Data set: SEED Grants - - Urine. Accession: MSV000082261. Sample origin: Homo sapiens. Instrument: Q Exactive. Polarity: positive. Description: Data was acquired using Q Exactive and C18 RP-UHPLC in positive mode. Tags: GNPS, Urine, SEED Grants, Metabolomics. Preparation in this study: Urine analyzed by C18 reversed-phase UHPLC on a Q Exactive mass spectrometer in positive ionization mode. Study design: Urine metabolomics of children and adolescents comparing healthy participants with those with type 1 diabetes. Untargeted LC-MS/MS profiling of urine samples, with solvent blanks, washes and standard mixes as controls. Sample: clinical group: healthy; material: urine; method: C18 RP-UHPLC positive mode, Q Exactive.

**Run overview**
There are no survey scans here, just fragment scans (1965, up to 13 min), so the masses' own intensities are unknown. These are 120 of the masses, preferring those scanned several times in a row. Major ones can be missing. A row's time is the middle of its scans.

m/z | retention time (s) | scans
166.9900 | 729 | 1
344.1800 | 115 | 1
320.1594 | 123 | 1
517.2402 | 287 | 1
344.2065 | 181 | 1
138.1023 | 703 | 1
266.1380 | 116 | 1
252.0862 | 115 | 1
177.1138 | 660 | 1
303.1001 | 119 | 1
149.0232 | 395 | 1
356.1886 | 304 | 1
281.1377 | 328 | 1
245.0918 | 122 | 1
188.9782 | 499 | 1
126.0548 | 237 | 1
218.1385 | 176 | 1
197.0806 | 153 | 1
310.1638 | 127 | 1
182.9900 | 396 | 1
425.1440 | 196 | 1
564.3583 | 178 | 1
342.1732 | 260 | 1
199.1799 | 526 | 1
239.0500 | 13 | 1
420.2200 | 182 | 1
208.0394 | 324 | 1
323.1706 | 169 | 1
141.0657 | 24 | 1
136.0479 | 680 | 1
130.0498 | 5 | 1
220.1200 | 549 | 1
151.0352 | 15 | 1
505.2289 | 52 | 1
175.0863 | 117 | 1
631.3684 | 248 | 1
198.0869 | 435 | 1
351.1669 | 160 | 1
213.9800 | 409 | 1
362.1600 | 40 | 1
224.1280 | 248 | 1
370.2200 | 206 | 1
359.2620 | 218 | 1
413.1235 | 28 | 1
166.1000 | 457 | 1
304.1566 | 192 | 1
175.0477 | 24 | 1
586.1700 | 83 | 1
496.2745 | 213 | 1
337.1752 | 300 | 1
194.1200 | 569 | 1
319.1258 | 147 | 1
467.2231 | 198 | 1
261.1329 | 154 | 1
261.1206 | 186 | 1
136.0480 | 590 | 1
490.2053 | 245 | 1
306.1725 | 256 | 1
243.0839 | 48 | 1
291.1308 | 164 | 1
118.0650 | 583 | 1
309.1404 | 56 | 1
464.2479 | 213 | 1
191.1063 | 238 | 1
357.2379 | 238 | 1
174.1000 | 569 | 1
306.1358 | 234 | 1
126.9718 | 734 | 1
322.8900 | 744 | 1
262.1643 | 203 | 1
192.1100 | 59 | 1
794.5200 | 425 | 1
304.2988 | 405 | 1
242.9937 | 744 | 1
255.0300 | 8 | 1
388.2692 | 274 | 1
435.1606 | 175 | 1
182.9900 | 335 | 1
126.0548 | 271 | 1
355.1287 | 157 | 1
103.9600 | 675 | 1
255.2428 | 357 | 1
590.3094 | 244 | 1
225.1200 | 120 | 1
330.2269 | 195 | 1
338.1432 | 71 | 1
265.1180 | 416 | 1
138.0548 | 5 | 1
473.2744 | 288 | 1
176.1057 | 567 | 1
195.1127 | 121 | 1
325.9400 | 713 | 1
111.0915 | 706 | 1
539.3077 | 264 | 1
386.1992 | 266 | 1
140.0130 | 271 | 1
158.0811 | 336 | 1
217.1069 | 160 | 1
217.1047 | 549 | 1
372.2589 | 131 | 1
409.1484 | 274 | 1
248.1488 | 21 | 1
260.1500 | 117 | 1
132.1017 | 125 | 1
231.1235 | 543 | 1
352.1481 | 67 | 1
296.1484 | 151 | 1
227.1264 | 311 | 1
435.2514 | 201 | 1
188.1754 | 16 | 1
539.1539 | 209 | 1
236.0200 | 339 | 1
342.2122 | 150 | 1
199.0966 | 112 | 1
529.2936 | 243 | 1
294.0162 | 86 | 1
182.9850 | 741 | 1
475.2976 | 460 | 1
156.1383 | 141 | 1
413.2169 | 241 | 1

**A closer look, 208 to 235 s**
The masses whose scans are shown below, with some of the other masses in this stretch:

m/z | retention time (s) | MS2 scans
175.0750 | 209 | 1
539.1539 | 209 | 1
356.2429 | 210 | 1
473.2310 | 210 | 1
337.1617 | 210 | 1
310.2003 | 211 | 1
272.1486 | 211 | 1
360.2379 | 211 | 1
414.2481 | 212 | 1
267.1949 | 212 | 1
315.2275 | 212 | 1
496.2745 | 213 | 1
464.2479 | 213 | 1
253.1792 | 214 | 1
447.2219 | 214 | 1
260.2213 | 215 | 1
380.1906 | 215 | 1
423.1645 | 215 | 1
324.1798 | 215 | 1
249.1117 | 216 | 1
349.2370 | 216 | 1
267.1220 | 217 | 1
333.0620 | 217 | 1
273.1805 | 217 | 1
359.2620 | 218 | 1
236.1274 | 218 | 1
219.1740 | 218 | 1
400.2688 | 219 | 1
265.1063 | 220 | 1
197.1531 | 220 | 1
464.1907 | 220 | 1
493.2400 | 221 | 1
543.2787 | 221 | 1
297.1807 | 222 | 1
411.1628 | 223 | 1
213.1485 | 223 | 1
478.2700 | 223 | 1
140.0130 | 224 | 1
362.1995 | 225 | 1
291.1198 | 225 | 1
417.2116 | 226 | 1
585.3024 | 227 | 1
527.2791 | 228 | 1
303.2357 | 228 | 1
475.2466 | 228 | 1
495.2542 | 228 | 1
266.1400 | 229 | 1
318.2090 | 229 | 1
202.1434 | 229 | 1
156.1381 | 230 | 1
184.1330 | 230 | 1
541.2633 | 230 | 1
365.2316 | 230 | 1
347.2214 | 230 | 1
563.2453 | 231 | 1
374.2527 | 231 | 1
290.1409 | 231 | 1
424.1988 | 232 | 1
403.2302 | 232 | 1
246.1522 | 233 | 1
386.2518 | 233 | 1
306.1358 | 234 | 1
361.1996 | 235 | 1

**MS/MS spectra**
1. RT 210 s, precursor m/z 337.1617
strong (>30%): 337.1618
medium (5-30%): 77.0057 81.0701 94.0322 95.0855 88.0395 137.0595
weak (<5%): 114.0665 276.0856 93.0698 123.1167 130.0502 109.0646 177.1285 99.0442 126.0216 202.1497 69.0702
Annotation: Ion formula probably C16H26NaO6+. Another ion of the same compound would help confirm this. Confidence 0.88.
Peak formulas, by exact mass: 69.0702: C5H9+; 81.0701: C6H9+; 93.0698: C7H9+; 95.0855: C7H11+; 99.0442: C5H7O2+; 109.0646: C7H9O+; 123.1167: C9H15+; 137.0595: C8H9O2+; 337.1618: C16H26NaO6+ precursor

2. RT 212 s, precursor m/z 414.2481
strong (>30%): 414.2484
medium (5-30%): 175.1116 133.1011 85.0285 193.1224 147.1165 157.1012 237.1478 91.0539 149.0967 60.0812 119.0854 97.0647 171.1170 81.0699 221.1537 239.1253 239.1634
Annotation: C21H36NO7+; most likely C21H35NO7 as [M+H]+. No structure assigned. Confidence 0.88.
Peak formulas, by exact mass: 60.0812: C3H10N+; 81.0699: C6H9+; 85.0285: C4H5O2+; 91.0539: C7H7+; 97.0647: C6H9O+; 119.0854: C9H11+; 133.1011: C10H13+; 147.1165: C11H15+; 149.0967: C10H13O+; 157.1012: C12H13+; 171.1170: C13H15+; 175.1116: C12H15O+; 193.1224: C12H17O2+; 221.1537: C14H21O2+; 237.1478: C14H21O3+; 239.1634: C14H23O3+; 414.2484: C21H36NO7+ precursor

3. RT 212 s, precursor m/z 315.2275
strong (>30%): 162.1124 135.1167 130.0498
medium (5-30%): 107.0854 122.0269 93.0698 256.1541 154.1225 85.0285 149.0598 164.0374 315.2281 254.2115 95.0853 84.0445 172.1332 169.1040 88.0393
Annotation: Ion formula probably C16H31N2O4+. Another ion of the same compound would help confirm this. Confidence 0.70.
Peak formulas, by exact mass: 84.0445: C4H6NO+; 85.0285: C4H5O2+; 88.0393: C3H6NO2+; 93.0698: C7H9+; 95.0853: C7H11+; 107.0854: C8H11+; 130.0498: C5H8NO3+; 135.1167: C10H15+; 149.0598: C9H9O2+; 154.1225: C9H16NO+; 162.1124: C7H16NO3+; 172.1332: C9H18NO2+; 254.2115: C15H28NO2+ (loss of CH3NO2); 256.1541: C13H22NO4+ (loss of C3H9N); 315.2281: C16H31N2O4+ precursor

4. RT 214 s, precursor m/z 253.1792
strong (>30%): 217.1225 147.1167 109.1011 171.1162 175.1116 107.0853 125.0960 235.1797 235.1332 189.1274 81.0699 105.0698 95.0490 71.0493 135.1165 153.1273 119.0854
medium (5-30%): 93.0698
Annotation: C15H25O3+; most likely C15H24O3 as [M+H]+. No structure assigned. Confidence 0.80.
Peak formulas, by exact mass: 71.0493: C4H7O+; 81.0699: C6H9+; 93.0698: C7H9+; 95.0490: C6H7O+; 105.0698: C8H9+; 107.0853: C8H11+; 109.1011: C8H13+; 119.0854: C9H11+; 125.0960: C8H13O+; 135.1165: C10H15+; 147.1167: C11H15+; 153.1273: C10H17O+; 171.1162: C13H15+; 175.1116: C12H15O+; 189.1274: C13H17O+

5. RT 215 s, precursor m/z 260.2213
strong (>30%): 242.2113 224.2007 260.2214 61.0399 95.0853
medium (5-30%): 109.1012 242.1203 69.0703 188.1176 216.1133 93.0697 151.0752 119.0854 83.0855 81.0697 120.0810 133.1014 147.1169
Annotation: Ion formula probably C14H30NO3+. Confidence 0.84.
Peak formulas, by exact mass: 69.0703: C5H9+; 81.0697: C6H9+; 83.0855: C6H11+; 93.0697: C7H9+; 95.0853: C7H11+; 109.1012: C8H13+; 119.0854: C9H11+; 133.1014: C10H13+; 147.1169: C11H15+; 224.2007: C14H26NO+ (loss of 2 H2O); 242.2113: C14H28NO2+ (loss of H2O); 260.2214: C14H30NO3+ precursor

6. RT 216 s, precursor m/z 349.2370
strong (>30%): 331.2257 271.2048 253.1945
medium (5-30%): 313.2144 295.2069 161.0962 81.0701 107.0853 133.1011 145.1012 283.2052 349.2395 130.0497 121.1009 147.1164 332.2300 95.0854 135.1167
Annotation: Tentatively Alfadolone, CC12CC(=O)C3C(CCC4CC(O)CCC43C)C1CCC2C(=O)CO (C21H32O4, [M+H]+). Confidence 0.52.
Chance of each structure for C21H32O4 [M+H]+: Alfadolone, CC12CC(=O)C3C(CCC4CC(O)CCC43C)C1CCC2C(=O)CO, p=0.52; CC(=O)C1(O)CCC2C3CCC4CC(O)CCC4(C)C3C(=O)CC21C, p=0.19; CC12CCC3C(CCC4=CC(=O)CC(O)C43C)C1CCC2C(O)CO, p=0.05; CC(=O)C1CCC2C3CCC4CC(O)C(O)CC4(C)C3C(=O)CC12C, p=0.03; something else, p=0.21
Peak formulas, by exact mass: 81.0701: C6H9+; 95.0854: C7H11+; 107.0853: C8H11+; 121.1009: C9H13+; 133.1011: C10H13+; 135.1167: C10H15+; 145.1012: C11H13+; 147.1164: C11H15+; 161.0962: C11H13O+; 253.1945: C19H25+; 271.2048: C19H27O+ (loss of C2H6O3); 283.2052: C20H27O+; 331.2257: C21H31O3+ (loss of H2O); 349.2395: C21H33O4+ precursor

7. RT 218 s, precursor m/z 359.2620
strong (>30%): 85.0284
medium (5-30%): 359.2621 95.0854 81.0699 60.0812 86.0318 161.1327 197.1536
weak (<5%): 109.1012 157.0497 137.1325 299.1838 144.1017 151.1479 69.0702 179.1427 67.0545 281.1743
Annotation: Fragments with one fitting formula: 95.0854 C7H11+, 85.0284 C4H5O2+, 81.0699 C6H9+, 60.0812 C3H10N+. Commonly read as 85.0284 (the acylcarnitine marker), though other structures fit.

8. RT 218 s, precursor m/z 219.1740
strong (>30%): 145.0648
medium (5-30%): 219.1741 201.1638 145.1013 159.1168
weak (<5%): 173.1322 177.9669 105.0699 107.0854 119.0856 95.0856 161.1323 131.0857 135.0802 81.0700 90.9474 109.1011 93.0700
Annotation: The ion is C15H23O+. Some main peaks are unassigned, so the spectrum may be mixed.

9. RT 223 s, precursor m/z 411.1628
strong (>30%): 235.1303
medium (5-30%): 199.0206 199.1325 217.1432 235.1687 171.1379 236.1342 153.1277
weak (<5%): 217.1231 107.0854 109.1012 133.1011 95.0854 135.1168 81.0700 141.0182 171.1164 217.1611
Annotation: Ion formula probably C18H28NaO9+. Confidence 0.59.
Peak formulas, by exact mass: 153.1277: C10H17O+; 171.1379: C10H19O2+; 199.0206: C6H8NaO6+; 199.1325: C11H19O3+; 217.1231: C14H17O2+; 217.1432: C11H21O4+; 235.1303: C12H20NaO3+; 235.1687: C15H23O2+

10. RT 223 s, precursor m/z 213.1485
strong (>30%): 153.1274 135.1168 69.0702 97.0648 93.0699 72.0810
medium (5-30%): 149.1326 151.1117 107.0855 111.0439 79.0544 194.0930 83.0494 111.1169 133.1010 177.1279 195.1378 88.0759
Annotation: Mass differences fit H2O to 195.1378, 2 H2O to 177.1279, C2H4O2 to 153.1274, CH2O2 + H2O to 149.1326. Fragments with one fitting formula: 153.1274 C10H17O+, 151.1117 C10H15O+, 149.1326 C11H17+, 135.1168 C10H15+, 111.1169 C8H15+, 111.0439 C6H7O2+, 107.0855 C8H11+, 97.0648 C6H9O+, 93.0699 C7H9+, 83.0494 C5H7O+, 79.0544 C6H7+, 69.0702 C5H9+.

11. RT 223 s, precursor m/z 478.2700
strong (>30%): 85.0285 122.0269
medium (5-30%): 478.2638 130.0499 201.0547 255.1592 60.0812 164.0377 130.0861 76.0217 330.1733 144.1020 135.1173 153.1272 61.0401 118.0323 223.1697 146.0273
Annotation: Fragments with one fitting formula: 153.1272 C10H17O+, 144.1020 C7H14NO2+, 135.1173 C10H15+, 130.0861 C6H12NO2+, 130.0499 C5H8NO3+, 85.0285 C4H5O2+, 60.0812 C3H10N+. Commonly read as 85.0285 (the acylcarnitine marker), though other structures fit.

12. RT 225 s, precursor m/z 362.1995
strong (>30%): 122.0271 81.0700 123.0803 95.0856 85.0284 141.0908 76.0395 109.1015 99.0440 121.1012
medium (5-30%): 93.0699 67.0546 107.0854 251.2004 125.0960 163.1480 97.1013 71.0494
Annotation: Ion formula probably C17H32NO5S+. Confidence 0.81.
Peak formulas, by exact mass: 67.0546: C5H7+; 71.0494: C4H7O+; 76.0395: C2H6NO2+; 81.0700: C6H9+; 85.0284: C4H5O2+; 93.0699: C7H9+; 95.0856: C7H11+; 97.1013: C7H13+; 99.0440: C5H7O2+; 107.0854: C8H11+; 109.1015: C8H13+; 121.1012: C9H13+; 122.0271: C3H8NO2S+; 123.0803: C8H11O+; 125.0960: C8H13O+; 141.0908: C8H13O2+; 163.1480: C12H19+; 251.2004: C16H27O2+

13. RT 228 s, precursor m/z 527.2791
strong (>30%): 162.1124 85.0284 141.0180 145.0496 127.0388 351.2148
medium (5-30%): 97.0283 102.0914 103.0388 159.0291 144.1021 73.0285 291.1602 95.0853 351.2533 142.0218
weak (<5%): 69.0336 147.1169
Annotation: Ranked ion formulas (unconfirmed): C26H43N2O7S+, score 0.14. Fragments with one fitting formula: 162.1124 C7H16NO3+, 145.0496 C6H9O4+, 144.1021 C7H14NO2+, 127.0388 C6H7O3+, 103.0388 C4H7O3+, 102.0914 C5H12NO+, 97.0283 C5H5O2+, 95.0853 C7H11+, 85.0284 C4H5O2+, 73.0285 C3H5O2+.

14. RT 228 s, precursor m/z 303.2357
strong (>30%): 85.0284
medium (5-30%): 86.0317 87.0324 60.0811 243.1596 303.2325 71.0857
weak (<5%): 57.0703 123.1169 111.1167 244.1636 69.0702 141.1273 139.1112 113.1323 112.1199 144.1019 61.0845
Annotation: Fragments with one fitting formula: 85.0284 C4H5O2+, 71.0857 C5H11+, 60.0811 C3H10N+. Commonly read as 85.0284 (the acylcarnitine marker), though other structures fit.

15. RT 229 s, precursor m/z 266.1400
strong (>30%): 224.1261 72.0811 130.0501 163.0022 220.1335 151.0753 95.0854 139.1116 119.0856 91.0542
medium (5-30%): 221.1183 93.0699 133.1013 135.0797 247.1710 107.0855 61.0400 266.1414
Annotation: The ion is C14H20NO4+. Confidence 0.99.
Peak formulas, by exact mass: 72.0811: C4H10N+; 91.0542: C7H7+; 93.0699: C7H9+; 95.0854: C7H11+; 107.0855: C8H11+; 119.0856: C9H11+; 130.0501: C5H8NO3+; 133.1013: C10H13+; 135.0797: C9H11O+; 139.1116: C9H15O+; 151.0753: C9H11O2+; 220.1335: C13H18NO2+ (loss of CH2O2); 266.1414: C14H20NO4+ precursor

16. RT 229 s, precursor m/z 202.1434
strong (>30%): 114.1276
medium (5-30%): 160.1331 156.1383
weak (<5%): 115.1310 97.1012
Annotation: Likely N-Acetylaminooctanoic acid, CCCCCCC(NC(C)=O)C(=O)O (C10H19NO3, [M+H]+). Confidence 0.73. Likely class: Carboxylic acids and derivatives.
Chance of each structure for C10H19NO3 [M+H]+: N-Acetylaminooctanoic acid, CCCCCCC(NC(C)=O)C(=O)O, p=0.73; something else, p=0.27
Peak formulas, by exact mass: 114.1276: C7H16N+ (loss of C3H4O3); 156.1383: C9H18NO+ (loss of CH2O2); 160.1331: C8H18NO2+ (loss of C2H2O)

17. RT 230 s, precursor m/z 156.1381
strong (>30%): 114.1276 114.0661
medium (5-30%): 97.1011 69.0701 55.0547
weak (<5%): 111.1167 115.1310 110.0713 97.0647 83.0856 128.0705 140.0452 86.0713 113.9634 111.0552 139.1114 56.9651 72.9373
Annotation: Ion formula probably C9H18NO+. May be an in-source fragment. Confidence 0.63.
Peak formulas, by exact mass: 55.0547: C4H7+; 69.0701: C5H9+ (loss of C4H9NO); 97.1011: C7H13+ (loss of C2H5NO); 111.1167: C8H15+ (loss of CH3NO); 114.1276: C7H16N+ (loss of C2H2O)

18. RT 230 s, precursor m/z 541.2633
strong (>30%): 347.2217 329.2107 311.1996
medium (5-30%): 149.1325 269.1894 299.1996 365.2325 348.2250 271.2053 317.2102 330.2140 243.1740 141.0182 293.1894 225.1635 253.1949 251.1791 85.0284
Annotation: Tentatively CC12CCC(OC3OC(C(=O)O)C(O)C(O)C3O)CC1CCC1C2C(=O)CC2(C)C1CCC2(O)C(=O)CO or a related isomer (C27H40O11, [M+H]+). Confidence 0.52.
Chance of each structure for C27H40O11 [M+H]+: CC12CCC(OC3OC(C(=O)O)C(O)C(O)C3O)CC1CCC1C2C(=O)CC2(C)C1CCC2(O)C(=O)CO, p=0.33; CC12CCC(O)CC1CCC1C2C(=O)CC2(C)C1CCC2(O)C(=O)COC1OC(C(=O)O)C(O)C(O)C1O, p=0.23; something else, p=0.44
Peak formulas, by exact mass: 85.0284: C4H5O2+; 141.0182: C6H5O4+; 149.1325: C11H17+; 225.1635: C17H21+; 243.1740: C17H23O+; 251.1791: C19H23+; 253.1949: C19H25+; 269.1894: C19H25O+; 271.2053: C19H27O+; 293.1894: C21H25O+; 299.1996: C20H27O2+; 311.1996: C21H27O2+; 317.2102: C20H29O3+; 329.2107: C21H29O3+; 347.2217: C21H31O4+; 365.2325: C21H33O5+

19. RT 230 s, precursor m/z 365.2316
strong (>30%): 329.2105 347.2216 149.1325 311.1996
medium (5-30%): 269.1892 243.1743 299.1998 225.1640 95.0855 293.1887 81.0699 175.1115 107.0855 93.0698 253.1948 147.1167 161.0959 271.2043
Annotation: Tentatively Tetrahydrocortisone, CC12CCC(O)CC1CCC1C2C(=O)CC2(C)C1CCC2(O)C(=O)CO or a related isomer (C21H32O5, [M+H]+). Confidence 0.65.
Chance of each structure for C21H32O5 [M+H]+: Tetrahydrocortisone, CC12CCC(O)CC1CCC1C2C(=O)CC2(C)C1CCC2(O)C(=O)CO, p=0.43; 18-Hydroxy-11-dehydrotetrahydrocorticosterone, CC12CCC(O)CC1CCC1C2C(=O)CC2(CO)C(C(=O)CO)CCC12, p=0.09; CC12C=CC(=O)CC1CCC1C2CCC2(C)C1C(O)CC2(O)C(O)CO, p=0.04; CC12C(=CC(=O)CC1O)CCC1C2CCC2(C)C1CCC2(O)C(O)CO, p=0.04; something else, p=0.40
Peak formulas, by exact mass: 81.0699: C6H9+; 93.0698: C7H9+; 95.0855: C7H11+; 107.0855: C8H11+; 147.1167: C11H15+; 149.1325: C11H17+; 161.0959: C11H13O+; 175.1115: C12H15O+; 243.1743: C17H23O+; 253.1948: C19H25+; 269.1892: C19H25O+; 271.2043: C19H27O+ (loss of C2H6O4); 293.1887: C21H25O+; 299.1998: C20H27O2+; 311.1996: C21H27O2+ (loss of 3 H2O); 329.2105: C21H29O3+ (loss of 2 H2O); 347.2216: C21H31O4+ (loss of H2O)

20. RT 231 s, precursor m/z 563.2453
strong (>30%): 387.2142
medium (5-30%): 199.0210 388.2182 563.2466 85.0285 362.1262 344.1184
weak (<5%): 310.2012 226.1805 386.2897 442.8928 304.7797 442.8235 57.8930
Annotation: Appears at about the same time as scan 18, and the two masses fit one molecule, C27H40O11, as [M+H]+ there and [M+Na]+ here. So this ion is probably C27H40NaO11+.
Peak formulas, by exact mass: 85.0285: C4H5O2+; 199.0210: C6H8NaO6+; 387.2142: C21H32NaO5+; 563.2466: C27H40NaO11+ precursor

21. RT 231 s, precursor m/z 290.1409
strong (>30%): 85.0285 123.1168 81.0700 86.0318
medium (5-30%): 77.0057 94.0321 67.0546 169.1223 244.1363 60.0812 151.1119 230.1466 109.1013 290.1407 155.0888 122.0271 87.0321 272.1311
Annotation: Ion formula probably C13H24NO4S+. Confidence 0.59.
Peak formulas, by exact mass: 60.0812: C3H10N+; 67.0546: C5H7+; 77.0057: C2H5OS+; 81.0700: C6H9+; 85.0285: C4H5O2+; 94.0321: C2H8NOS+; 109.1013: C8H13+; 122.0271: C3H8NO2S+; 123.1168: C9H15+; 151.1119: C10H15O+; 155.0888: C9H15S+; 169.1223: C10H17O2+; 244.1363: C12H22NO2S+ (loss of CH2O2); 272.1311: C13H22NO3S+ (loss of H2O); 290.1407: C13H24NO4S+ precursor

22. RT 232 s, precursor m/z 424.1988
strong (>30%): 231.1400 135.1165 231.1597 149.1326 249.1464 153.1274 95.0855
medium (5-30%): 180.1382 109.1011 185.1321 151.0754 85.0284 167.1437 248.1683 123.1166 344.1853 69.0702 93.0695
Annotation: Mass differences fit C6H8O6 to 248.1683. Fragments with one fitting formula: 167.1437 C11H19O+, 153.1274 C10H17O+, 149.1326 C11H17+, 135.1165 C10H15+, 123.1166 C9H15+, 109.1011 C8H13+, 95.0855 C7H11+, 93.0695 C7H9+, 85.0284 C4H5O2+, 69.0702 C5H9+.

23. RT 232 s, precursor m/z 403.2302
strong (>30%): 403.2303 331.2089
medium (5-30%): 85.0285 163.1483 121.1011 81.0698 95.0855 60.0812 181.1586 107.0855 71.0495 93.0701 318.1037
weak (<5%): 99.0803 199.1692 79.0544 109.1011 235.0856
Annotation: Ion formula probably C18H36NaO8+. Confidence 0.63.
Chance of each structure for C18H36O8 [M+Na]+: CCC(C)COCCOCCOCCOCCOCCOCCC(=O)O, p=0.19; CCCCCOCCOCCOCCOCCOCCOCCC(=O)O, p=0.06; something else, p=0.75
Peak formulas, by exact mass: 71.0495: C4H7O+; 79.0544: C6H7+; 81.0698: C6H9+; 85.0285: C4H5O2+; 93.0701: C7H9+; 95.0855: C7H11+; 99.0803: C6H11O+; 107.0855: C8H11+; 109.1011: C8H13+; 121.1011: C9H13+; 163.1483: C12H19+; 181.1586: C12H21O+; 199.1692: C12H23O2+; 331.2089: C15H32NaO6+ (loss of C3H4O2); 403.2303: C18H36NaO8+ precursor

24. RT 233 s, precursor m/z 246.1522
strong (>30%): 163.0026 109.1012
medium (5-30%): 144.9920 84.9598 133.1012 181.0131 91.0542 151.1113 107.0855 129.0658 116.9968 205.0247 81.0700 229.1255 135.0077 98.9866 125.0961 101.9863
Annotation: The ion is C12H24NO2S+. A better scan would help confirm this. Some main peaks are unassigned, so the spectrum may be mixed.

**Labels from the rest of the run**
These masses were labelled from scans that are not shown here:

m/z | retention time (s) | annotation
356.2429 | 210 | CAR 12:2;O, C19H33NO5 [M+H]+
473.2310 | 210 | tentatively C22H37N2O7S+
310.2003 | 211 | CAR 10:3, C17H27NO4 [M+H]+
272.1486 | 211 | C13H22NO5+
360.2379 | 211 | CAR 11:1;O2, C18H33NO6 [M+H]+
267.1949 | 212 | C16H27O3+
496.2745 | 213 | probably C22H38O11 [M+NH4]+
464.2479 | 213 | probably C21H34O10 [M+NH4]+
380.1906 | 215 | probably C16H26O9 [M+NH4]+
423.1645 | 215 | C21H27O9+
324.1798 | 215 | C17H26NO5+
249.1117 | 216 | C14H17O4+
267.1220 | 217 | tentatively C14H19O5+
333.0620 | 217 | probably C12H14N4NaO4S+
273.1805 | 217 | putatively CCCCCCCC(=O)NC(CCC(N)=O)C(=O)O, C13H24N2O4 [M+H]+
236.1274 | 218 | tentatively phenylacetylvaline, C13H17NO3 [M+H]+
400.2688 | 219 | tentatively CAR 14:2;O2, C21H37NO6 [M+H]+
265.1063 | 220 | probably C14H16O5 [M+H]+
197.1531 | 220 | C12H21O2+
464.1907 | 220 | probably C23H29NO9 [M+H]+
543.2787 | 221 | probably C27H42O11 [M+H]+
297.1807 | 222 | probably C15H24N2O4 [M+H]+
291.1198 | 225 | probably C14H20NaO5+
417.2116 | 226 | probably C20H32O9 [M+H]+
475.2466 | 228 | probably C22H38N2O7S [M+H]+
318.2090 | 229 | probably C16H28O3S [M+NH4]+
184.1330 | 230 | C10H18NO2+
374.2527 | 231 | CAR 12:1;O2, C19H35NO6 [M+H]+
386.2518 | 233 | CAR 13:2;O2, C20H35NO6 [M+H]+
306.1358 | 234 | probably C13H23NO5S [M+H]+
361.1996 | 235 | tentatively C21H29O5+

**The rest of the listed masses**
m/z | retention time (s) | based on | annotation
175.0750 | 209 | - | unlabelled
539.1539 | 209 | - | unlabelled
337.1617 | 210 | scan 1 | tentatively C16H26NaO6+
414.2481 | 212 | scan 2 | probably C21H35NO7 [M+H]+
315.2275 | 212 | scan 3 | tentatively C16H31N2O4+
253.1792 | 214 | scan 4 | probably C15H24O3 [M+H]+
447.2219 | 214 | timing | probably [M+H]+ of the molecule that gives 464.2479 (C21H34O10)
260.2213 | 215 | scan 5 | tentatively C14H30NO3+
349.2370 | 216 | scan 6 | tentatively Alfadolone, C21H32O4 [M+H]+
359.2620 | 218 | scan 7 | unlabelled
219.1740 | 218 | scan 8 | probably C15H23O+ (the spectrum may be mixed)
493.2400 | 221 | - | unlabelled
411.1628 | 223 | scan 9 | tentatively C18H28NaO9+
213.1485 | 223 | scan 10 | unlabelled
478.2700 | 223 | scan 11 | unlabelled
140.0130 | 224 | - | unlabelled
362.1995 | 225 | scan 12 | tentatively C17H32NO5S+
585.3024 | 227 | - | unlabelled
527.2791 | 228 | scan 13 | unlabelled
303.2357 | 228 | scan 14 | unlabelled
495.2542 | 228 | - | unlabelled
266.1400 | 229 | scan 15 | C14H20NO4+
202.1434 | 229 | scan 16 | likely N-Acetylaminooctanoic acid, C10H19NO3 [M+H]+
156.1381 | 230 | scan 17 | tentatively C9H18NO+
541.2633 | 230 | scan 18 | tentatively CC12CCC(OC3OC(C(=O)O)C(O)C(O)C3O)CC1CCC1C2C(=O)CC2(C)C1CCC2(O)C(=O)CO or an isomer, C27H40O11 [M+H]+
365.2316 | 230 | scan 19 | tentatively Tetrahydrocortisone or an isomer, C21H32O5 [M+H]+
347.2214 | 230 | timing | probably [M+H-H2O]+ of the molecule that gives 365.2316 (tentatively Tetrahydrocortisone or an isomer)
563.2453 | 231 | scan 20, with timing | probably [M+Na]+ of the molecule that gives 541.2633 (C27H40O11)
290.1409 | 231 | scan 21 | tentatively C13H24NO4S+
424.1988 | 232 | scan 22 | unlabelled
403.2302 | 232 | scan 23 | tentatively C18H36NaO8+
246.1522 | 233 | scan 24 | probably C12H24NO2S+ (the spectrum may be mixed)

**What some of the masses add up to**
- At 213 s, 2 masses probably come from one molecule, C21H34O10: 464.2479 [M+NH4]+ and 447.2219 [M+H]+.
- At 230 s, 2 masses probably come from one molecule, tentatively CC12CCC(OC3OC(C(=O)O)C(O)C(O)C3O)CC1CCC1C2C(=O)CC2(C)C1CCC2(O)C(=O)CO or an isomer (C27H40O11): 541.2633 [M+H]+ and 563.2453 [M+Na]+.
- At 230 s, 2 masses probably come from one molecule, tentatively Tetrahydrocortisone or an isomer (C21H32O5): 365.2316 [M+H]+ and 347.2214 [M+H-H2O]+.